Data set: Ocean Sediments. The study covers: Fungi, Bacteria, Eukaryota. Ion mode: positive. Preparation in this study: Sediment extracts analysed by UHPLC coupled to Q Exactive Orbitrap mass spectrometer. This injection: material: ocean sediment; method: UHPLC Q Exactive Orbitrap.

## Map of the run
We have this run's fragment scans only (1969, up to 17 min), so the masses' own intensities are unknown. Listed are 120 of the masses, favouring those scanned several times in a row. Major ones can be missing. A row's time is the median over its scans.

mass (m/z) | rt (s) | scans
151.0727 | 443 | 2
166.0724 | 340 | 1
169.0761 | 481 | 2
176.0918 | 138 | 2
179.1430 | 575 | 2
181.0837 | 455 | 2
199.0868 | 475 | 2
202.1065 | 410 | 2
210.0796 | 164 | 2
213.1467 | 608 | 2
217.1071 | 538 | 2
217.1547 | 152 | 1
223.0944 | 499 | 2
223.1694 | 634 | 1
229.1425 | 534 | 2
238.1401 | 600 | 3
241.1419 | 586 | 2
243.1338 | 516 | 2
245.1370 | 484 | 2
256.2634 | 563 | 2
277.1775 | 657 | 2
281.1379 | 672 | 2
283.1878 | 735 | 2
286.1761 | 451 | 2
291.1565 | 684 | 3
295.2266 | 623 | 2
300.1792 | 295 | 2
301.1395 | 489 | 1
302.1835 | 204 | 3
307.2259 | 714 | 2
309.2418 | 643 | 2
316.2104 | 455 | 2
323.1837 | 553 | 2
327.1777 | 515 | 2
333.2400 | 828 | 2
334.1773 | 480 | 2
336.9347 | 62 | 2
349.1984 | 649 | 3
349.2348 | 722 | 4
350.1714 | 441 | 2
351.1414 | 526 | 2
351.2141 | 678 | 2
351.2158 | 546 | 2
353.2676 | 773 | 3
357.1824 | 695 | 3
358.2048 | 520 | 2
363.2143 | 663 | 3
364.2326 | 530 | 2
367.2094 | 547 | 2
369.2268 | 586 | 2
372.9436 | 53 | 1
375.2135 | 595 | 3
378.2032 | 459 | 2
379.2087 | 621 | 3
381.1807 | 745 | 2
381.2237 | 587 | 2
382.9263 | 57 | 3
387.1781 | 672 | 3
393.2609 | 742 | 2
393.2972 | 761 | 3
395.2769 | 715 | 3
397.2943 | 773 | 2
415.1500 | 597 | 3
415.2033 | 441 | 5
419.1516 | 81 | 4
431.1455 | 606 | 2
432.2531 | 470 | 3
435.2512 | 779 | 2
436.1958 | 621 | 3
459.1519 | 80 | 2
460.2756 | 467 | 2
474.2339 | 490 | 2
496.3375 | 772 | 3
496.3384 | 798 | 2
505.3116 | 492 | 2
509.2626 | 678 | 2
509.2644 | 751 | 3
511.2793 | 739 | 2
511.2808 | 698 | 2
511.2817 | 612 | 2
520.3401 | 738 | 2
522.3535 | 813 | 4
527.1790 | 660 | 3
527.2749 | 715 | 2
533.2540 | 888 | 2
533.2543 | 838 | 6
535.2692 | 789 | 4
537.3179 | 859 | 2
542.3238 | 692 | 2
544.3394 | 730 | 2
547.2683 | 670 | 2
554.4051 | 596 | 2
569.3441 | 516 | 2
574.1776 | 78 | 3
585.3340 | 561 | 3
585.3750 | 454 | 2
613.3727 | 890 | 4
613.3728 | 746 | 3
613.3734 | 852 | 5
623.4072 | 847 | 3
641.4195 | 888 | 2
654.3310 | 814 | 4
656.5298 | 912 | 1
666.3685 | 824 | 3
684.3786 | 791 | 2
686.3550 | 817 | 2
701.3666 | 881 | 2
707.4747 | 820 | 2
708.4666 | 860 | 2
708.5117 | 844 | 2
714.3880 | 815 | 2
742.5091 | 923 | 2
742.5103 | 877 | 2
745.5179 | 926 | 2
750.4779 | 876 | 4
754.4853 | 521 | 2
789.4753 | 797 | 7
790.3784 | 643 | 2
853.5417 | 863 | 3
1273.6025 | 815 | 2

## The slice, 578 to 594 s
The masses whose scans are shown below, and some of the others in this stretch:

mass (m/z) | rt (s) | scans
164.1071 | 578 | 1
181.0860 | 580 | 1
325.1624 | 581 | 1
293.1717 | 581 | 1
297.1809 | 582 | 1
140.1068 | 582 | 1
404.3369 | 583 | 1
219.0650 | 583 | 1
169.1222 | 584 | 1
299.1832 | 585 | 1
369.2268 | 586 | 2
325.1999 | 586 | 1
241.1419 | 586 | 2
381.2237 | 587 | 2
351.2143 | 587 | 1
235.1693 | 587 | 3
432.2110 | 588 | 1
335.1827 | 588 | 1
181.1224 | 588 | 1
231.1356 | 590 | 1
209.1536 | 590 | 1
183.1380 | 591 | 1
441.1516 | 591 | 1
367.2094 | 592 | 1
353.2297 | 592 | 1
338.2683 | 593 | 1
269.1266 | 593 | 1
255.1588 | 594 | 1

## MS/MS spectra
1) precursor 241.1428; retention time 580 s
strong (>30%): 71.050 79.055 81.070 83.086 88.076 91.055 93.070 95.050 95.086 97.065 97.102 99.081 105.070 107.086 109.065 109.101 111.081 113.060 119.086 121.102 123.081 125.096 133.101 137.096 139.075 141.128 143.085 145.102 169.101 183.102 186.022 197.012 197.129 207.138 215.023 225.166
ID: Best ion formula, uncertain: C13H21O4+. (p = 0.87).
Assigned peaks: 71.050 C4H7O+; 79.055 C6H7+; 81.070 C6H9+; 83.086 C6H11+; 91.055 C7H7+; 93.070 C7H9+; 95.050 C6H7O+; 95.086 C7H11+; 97.065 C6H9O+; 97.102 C7H13+; 99.081 C6H11O+; 105.070 C8H9+; 107.086 C8H11+; 109.065 C7H9O+; 109.101 C8H13+; 111.081 C7H11O+; 113.060 C6H9O2+; 119.086 C9H11+; 121.102 C9H13+; 123.081 C8H11O+; 125.096 C8H13O+; 133.101 C10H13+; 137.096 C9H13O+; 139.075 C8H11O2+; 141.128 C9H17O+; 143.085 C11H11+; 145.102 C11H13+; 169.101 C13H13+; 183.102 C10H15O3+ (loss of C3H6O)

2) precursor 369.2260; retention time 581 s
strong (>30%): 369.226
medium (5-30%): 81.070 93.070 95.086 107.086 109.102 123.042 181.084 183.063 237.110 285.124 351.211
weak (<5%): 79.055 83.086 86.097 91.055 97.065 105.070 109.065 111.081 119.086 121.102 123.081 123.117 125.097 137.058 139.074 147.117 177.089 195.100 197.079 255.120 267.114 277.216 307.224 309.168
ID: Fragments with one fitting formula: 147.117 C11H15+, 125.097 C8H13O+, 123.117 C9H15+, 123.081 C8H11O+, 121.102 C9H13+, 119.086 C9H11+, 111.081 C7H11O+, 109.102 C8H13+, 109.065 C7H9O+, 107.086 C8H11+, 105.070 C8H9+, 97.065 C6H9O+, 95.086 C7H11+, 93.070 C7H9+, 91.055 C7H7+, 86.097 C5H12N+, 83.086 C6H11+, 81.070 C6H9+, 79.055 C6H7+. No formula scored well. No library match.

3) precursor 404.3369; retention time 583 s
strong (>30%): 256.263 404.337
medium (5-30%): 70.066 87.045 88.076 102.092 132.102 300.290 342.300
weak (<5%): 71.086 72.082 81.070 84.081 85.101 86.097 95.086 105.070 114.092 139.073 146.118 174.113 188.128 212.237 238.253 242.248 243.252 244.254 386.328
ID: Best ion formula, uncertain: C22H46NO5+. (p = 0.78).
Assigned peaks: 70.066 C4H8N+; 71.086 C5H11+; 72.082 C4H10N+; 84.081 C5H10N+; 86.097 C5H12N+; 87.045 C4H7O2+; 88.076 C4H10NO+; 102.092 C5H12NO+; 114.092 C6H12NO+; 132.102 C6H14NO2+; 146.118 C7H16NO2+; 188.128 C9H18NO3+; 212.237 C14H30N+; 238.253 C16H32N+; 256.263 C16H34NO+; 300.290 C18H38NO2+; 342.300 C20H40NO3+ (loss of C2H6O2); 386.328 C22H44NO4+ (loss of H2O); 404.337 precursor

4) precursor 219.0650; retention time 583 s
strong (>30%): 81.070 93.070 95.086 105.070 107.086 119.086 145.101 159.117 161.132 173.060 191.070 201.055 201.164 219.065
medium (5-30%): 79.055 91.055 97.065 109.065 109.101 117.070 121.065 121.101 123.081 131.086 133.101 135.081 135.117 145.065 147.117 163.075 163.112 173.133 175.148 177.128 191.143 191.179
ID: The ion is C12H11O4+.

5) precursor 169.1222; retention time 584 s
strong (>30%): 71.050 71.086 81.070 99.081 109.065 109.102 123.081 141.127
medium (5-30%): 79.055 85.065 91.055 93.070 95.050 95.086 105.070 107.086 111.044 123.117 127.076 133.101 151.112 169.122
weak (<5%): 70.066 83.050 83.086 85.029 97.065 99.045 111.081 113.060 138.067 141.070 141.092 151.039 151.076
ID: The ion is C10H17O2+. (p = 1.00).
Assigned peaks: 71.050 C4H7O+ (loss of C6H10O); 71.086 C5H11+ (loss of C5H6O2); 79.055 C6H7+ (loss of C4H10O2); 81.070 C6H9+ (loss of C4H8O2); 85.065 C5H9O+ (loss of C5H8O); 91.055 C7H7+; 93.070 C7H9+ (loss of C3H8O2); 95.050 C6H7O+ (loss of C4H10O); 95.086 C7H11+ (loss of C3H6O2); 99.081 C6H11O+ (loss of C4H6O); 105.070 C8H9+; 107.086 C8H11+ (loss of C2H6O2); 109.065 C7H9O+ (loss of C3H8O); 109.102 C8H13+ (loss of C2H4O2); 111.044 C6H7O2+ (loss of C4H10); 113.060 C6H9O2+ (loss of C4H8); 123.081 C8H11O+ (loss of C2H6O); 123.117 C9H15+ (loss of CH2O2); 127.076 C7H11O2+ (loss of C3H6); 133.101 C10H13+ (loss of 2 H2O); 141.127 C9H17O+ (loss of CO); 151.112 C10H15O+ (loss of H2O); 169.122 precursor

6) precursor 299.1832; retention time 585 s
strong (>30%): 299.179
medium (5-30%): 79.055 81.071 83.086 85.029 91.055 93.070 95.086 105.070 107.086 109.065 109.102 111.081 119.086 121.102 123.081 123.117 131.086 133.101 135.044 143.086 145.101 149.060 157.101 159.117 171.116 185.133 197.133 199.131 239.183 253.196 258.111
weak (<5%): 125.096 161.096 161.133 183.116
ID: Fragments with one fitting formula: 161.133 C12H17+, 159.117 C12H15+, 157.101 C12H13+, 145.101 C11H13+, 143.086 C11H11+, 133.101 C10H13+, 131.086 C10H11+, 123.117 C9H15+, 121.102 C9H13+, 119.086 C9H11+, 109.102 C8H13+, 107.086 C8H11+, 105.070 C8H9+, 95.086 C7H11+, 93.070 C7H9+, 91.055 C7H7+, 85.029 C4H5O2+, 81.071 C6H9+, 79.055 C6H7+. No formula scored well. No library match.

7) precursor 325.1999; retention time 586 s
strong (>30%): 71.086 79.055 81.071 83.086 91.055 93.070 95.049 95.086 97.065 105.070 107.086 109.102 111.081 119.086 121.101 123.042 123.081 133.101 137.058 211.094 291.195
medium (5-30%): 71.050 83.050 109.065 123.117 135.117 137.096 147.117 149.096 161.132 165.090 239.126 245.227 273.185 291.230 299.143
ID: Fragments with one fitting formula: 161.132 C12H17+, 149.096 C10H13O+, 137.096 C9H13O+, 135.117 C10H15+, 133.101 C10H13+, 123.117 C9H15+, 123.081 C8H11O+, 121.101 C9H13+, 119.086 C9H11+, 111.081 C7H11O+, 109.102 C8H13+, 109.065 C7H9O+, 107.086 C8H11+, 105.070 C8H9+, 97.065 C6H9O+, 95.086 C7H11+, 95.049 C6H7O+, 93.070 C7H9+, 91.055 C7H7+, 83.086 C6H11+, 83.050 C5H7O+, 81.071 C6H9+, 79.055 C6H7+, 71.050 C4H7O+. No formula scored well. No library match.

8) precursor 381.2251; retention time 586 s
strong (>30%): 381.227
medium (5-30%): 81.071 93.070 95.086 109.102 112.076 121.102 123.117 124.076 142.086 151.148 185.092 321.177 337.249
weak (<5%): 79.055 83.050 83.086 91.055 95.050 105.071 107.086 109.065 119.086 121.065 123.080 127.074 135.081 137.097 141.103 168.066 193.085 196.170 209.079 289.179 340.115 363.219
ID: Fragments with one fitting formula: 168.066 C8H10NO3+, 151.148 C11H19+, 142.086 C7H12NO2+, 141.103 C7H13N2O+, 137.097 C9H13O+, 135.081 C9H11O+, 124.076 C7H10NO+, 123.117 C9H15+, 123.080 C8H11O+, 121.102 C9H13+, 121.065 C8H9O+, 112.076 C6H10NO+, 109.102 C8H13+, 109.065 C7H9O+, 107.086 C8H11+, 95.086 C7H11+, 93.070 C7H9+, 81.071 C6H9+, 79.055 C6H7+. No formula scored well. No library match.

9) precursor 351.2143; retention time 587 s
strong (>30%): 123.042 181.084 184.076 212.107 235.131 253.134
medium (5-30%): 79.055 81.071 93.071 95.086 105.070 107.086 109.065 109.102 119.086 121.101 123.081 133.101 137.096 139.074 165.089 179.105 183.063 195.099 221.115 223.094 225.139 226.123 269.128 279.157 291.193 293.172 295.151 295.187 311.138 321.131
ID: Fragments with one fitting formula: 137.096 C9H13O+, 133.101 C10H13+, 123.081 C8H11O+, 121.101 C9H13+, 119.086 C9H11+, 109.102 C8H13+, 109.065 C7H9O+, 107.086 C8H11+, 105.070 C8H9+, 95.086 C7H11+, 93.071 C7H9+, 81.071 C6H9+, 79.055 C6H7+. No formula scored well. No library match.

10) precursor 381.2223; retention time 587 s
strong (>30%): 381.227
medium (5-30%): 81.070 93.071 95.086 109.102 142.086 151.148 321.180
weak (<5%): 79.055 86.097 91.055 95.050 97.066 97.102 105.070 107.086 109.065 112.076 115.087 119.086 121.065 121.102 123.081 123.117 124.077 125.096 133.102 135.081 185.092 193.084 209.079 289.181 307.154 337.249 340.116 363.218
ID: Fragments with one fitting formula: 151.148 C11H19+, 142.086 C7H12NO2+, 135.081 C9H11O+, 133.102 C10H13+, 125.096 C8H13O+, 123.117 C9H15+, 123.081 C8H11O+, 121.102 C9H13+, 121.065 C8H9O+, 119.086 C9H11+, 115.087 C5H11N2O+, 112.076 C6H10NO+, 109.102 C8H13+, 109.065 C7H9O+, 107.086 C8H11+, 105.070 C8H9+, 97.102 C7H13+, 97.066 C6H9O+, 95.086 C7H11+, 95.050 C6H7O+, 93.071 C7H9+, 91.055 C7H7+, 81.070 C6H9+. No formula scored well. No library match.

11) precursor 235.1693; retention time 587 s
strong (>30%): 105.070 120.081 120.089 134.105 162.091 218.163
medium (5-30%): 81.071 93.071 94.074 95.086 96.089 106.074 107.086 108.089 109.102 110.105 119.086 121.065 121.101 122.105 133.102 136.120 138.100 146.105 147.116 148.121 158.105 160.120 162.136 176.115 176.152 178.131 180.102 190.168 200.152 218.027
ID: Fragments with one fitting formula: 133.102 C10H13+, 121.101 C9H13+, 121.065 C8H9O+, 119.086 C9H11+, 109.102 C8H13+, 107.086 C8H11+, 105.070 C8H9+, 95.086 C7H11+, 81.071 C6H9+. No formula scored well. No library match.

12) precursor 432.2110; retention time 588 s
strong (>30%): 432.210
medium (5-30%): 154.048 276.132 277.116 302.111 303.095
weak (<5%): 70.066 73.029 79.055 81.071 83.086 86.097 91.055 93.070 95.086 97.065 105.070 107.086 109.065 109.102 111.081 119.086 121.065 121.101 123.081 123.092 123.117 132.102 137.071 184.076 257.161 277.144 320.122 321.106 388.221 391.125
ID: Likely formula C20H31N3O6 ([M+Na]+, ion C20H31N3NaO6+). (p = 0.79).
Assigned peaks: 70.066 C4H8N+; 73.029 C3H5O2+; 79.055 C6H7+; 81.071 C6H9+; 83.086 C6H11+; 86.097 C5H12N+; 91.055 C7H7+; 93.070 C7H9+; 95.086 C7H11+; 97.065 C6H9O+; 105.070 C8H9+; 107.086 C8H11+; 109.065 C7H9O+; 109.102 C8H13+; 111.081 C7H11O+; 119.086 C9H11+; 121.065 C8H9O+; 121.101 C9H13+; 123.081 C8H11O+; 123.092 C7H11N2+; 123.117 C9H15+; 132.102 C6H14NO2+; 137.071 C7H9N2O+; 154.048 C5H9NNaO3+; 184.076 C12H10NO+; 276.132 C12H19N3NaO3+; 277.116 C12H18N2NaO4+; 277.144 C16H21O4+; 302.111 C13H17N3NaO4+; 303.095 C13H16N2NaO5+; 320.122 C13H19N3NaO5+; 321.106 C13H18N2NaO6+; 388.221 C19H31N3NaO4+ (loss of CO2); 432.210 precursor

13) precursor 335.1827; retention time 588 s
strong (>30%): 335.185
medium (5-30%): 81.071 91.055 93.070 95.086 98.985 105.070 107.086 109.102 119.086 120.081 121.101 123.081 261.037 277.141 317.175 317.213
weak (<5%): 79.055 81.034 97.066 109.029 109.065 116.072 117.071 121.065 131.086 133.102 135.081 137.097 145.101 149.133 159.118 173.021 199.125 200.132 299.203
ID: Fragments with one fitting formula: 145.101 C11H13+, 137.097 C9H13O+, 135.081 C9H11O+, 133.102 C10H13+, 123.081 C8H11O+, 121.101 C9H13+, 121.065 C8H9O+, 120.081 C8H10N+, 119.086 C9H11+, 109.102 C8H13+, 109.065 C7H9O+, 109.029 C6H5O2+, 107.086 C8H11+, 105.070 C8H9+, 95.086 C7H11+, 93.070 C7H9+, 91.055 C7H7+, 81.071 C6H9+, 79.055 C6H7+. No formula scored well. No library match.

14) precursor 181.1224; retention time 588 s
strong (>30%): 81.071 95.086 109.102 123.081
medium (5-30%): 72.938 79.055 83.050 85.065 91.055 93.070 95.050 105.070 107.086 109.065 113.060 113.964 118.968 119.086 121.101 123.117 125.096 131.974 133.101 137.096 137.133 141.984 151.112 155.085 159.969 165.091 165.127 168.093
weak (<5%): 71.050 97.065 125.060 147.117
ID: The ion is C11H17O2+. (p = 0.92).
Assigned peaks: 71.050 C4H7O+; 79.055 C6H7+; 81.071 C6H9+; 83.050 C5H7O+ (loss of C6H10O); 85.065 C5H9O+ (loss of C6H8O); 91.055 C7H7+ (loss of C4H10O2); 93.070 C7H9+ (loss of C4H8O2); 95.050 C6H7O+ (loss of C5H10O); 95.086 C7H11+ (loss of C4H6O2); 97.065 C6H9O+ (loss of C5H8O); 105.070 C8H9+ (loss of C3H8O2); 107.086 C8H11+ (loss of C3H6O2); 109.065 C7H9O+ (loss of C4H8O); 109.102 C8H13+ (loss of C3H4O2); 113.060 C6H9O2+ (loss of C5H8); 119.086 C9H11+ (loss of C2H6O2); 121.101 C9H13+ (loss of C2H4O2); 123.081 C8H11O+ (loss of C3H6O); 123.117 C9H15+ (loss of C2H2O2); 125.096 C8H13O+ (loss of C3H4O); 133.101 C10H13+ (loss of CH4O2); 137.096 C9H13O+ (loss of C2H4O); 137.133 C10H17+ (loss of CO2); 151.112 C10H15O+ (loss of CH2O); 165.091 C10H13O2+ (loss of CH4)

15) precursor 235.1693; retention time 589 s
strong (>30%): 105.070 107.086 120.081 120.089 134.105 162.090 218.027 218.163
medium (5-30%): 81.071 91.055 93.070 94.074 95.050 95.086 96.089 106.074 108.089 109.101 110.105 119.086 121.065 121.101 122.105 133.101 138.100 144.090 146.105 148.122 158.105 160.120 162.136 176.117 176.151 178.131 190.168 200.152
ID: Fragments with one fitting formula: 133.101 C10H13+, 121.101 C9H13+, 121.065 C8H9O+, 119.086 C9H11+, 109.101 C8H13+, 107.086 C8H11+, 105.070 C8H9+, 95.086 C7H11+, 95.050 C6H7O+, 93.070 C7H9+, 91.055 C7H7+, 81.071 C6H9+. No formula scored well. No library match.

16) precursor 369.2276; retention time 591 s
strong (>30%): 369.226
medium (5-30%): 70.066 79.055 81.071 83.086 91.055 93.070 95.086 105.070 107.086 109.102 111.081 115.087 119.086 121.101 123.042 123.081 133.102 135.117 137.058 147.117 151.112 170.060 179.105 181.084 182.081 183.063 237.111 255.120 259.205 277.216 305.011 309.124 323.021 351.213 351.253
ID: Fragments with one fitting formula: 151.112 C10H15O+, 147.117 C11H15+, 135.117 C10H15+, 133.102 C10H13+, 123.081 C8H11O+, 121.101 C9H13+, 119.086 C9H11+, 115.087 C5H11N2O+, 111.081 C7H11O+, 109.102 C8H13+, 107.086 C8H11+, 105.070 C8H9+, 95.086 C7H11+, 93.070 C7H9+, 91.055 C7H7+, 83.086 C6H11+, 81.071 C6H9+, 79.055 C6H7+, 70.066 C4H8N+. No formula scored well. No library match.

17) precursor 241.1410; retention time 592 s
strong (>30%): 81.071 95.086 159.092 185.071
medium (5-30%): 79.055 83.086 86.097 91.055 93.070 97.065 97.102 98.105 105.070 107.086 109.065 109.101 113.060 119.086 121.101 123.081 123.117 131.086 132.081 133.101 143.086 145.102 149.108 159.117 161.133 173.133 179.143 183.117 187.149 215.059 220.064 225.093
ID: Fragments with one fitting formula: 159.092 C10H11N2+, 149.108 C9H13N2+, 132.081 C9H10N+, 97.102 C7H13+, 83.086 C6H11+. No formula scored well. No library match.

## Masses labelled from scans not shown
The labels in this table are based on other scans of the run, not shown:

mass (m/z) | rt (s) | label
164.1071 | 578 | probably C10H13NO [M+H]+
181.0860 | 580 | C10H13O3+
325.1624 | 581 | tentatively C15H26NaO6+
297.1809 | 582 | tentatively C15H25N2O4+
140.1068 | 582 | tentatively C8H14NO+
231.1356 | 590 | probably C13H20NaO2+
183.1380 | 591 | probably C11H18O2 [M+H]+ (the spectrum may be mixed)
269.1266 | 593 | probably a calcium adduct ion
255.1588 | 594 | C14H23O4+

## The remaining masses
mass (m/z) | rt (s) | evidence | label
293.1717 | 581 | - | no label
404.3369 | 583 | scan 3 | tentatively C22H46NO5+
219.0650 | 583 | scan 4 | probably C12H11O4+
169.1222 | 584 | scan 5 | C10H17O2+
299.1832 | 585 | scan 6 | no label
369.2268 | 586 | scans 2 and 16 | no label
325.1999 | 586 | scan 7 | no label
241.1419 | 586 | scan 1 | tentatively C13H21O4+
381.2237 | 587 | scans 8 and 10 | no label
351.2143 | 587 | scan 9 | no label
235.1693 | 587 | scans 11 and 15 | no label
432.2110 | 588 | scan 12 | probably C20H31N3O6 [M+Na]+
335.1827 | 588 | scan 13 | no label
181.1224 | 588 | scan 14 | C11H17O2+
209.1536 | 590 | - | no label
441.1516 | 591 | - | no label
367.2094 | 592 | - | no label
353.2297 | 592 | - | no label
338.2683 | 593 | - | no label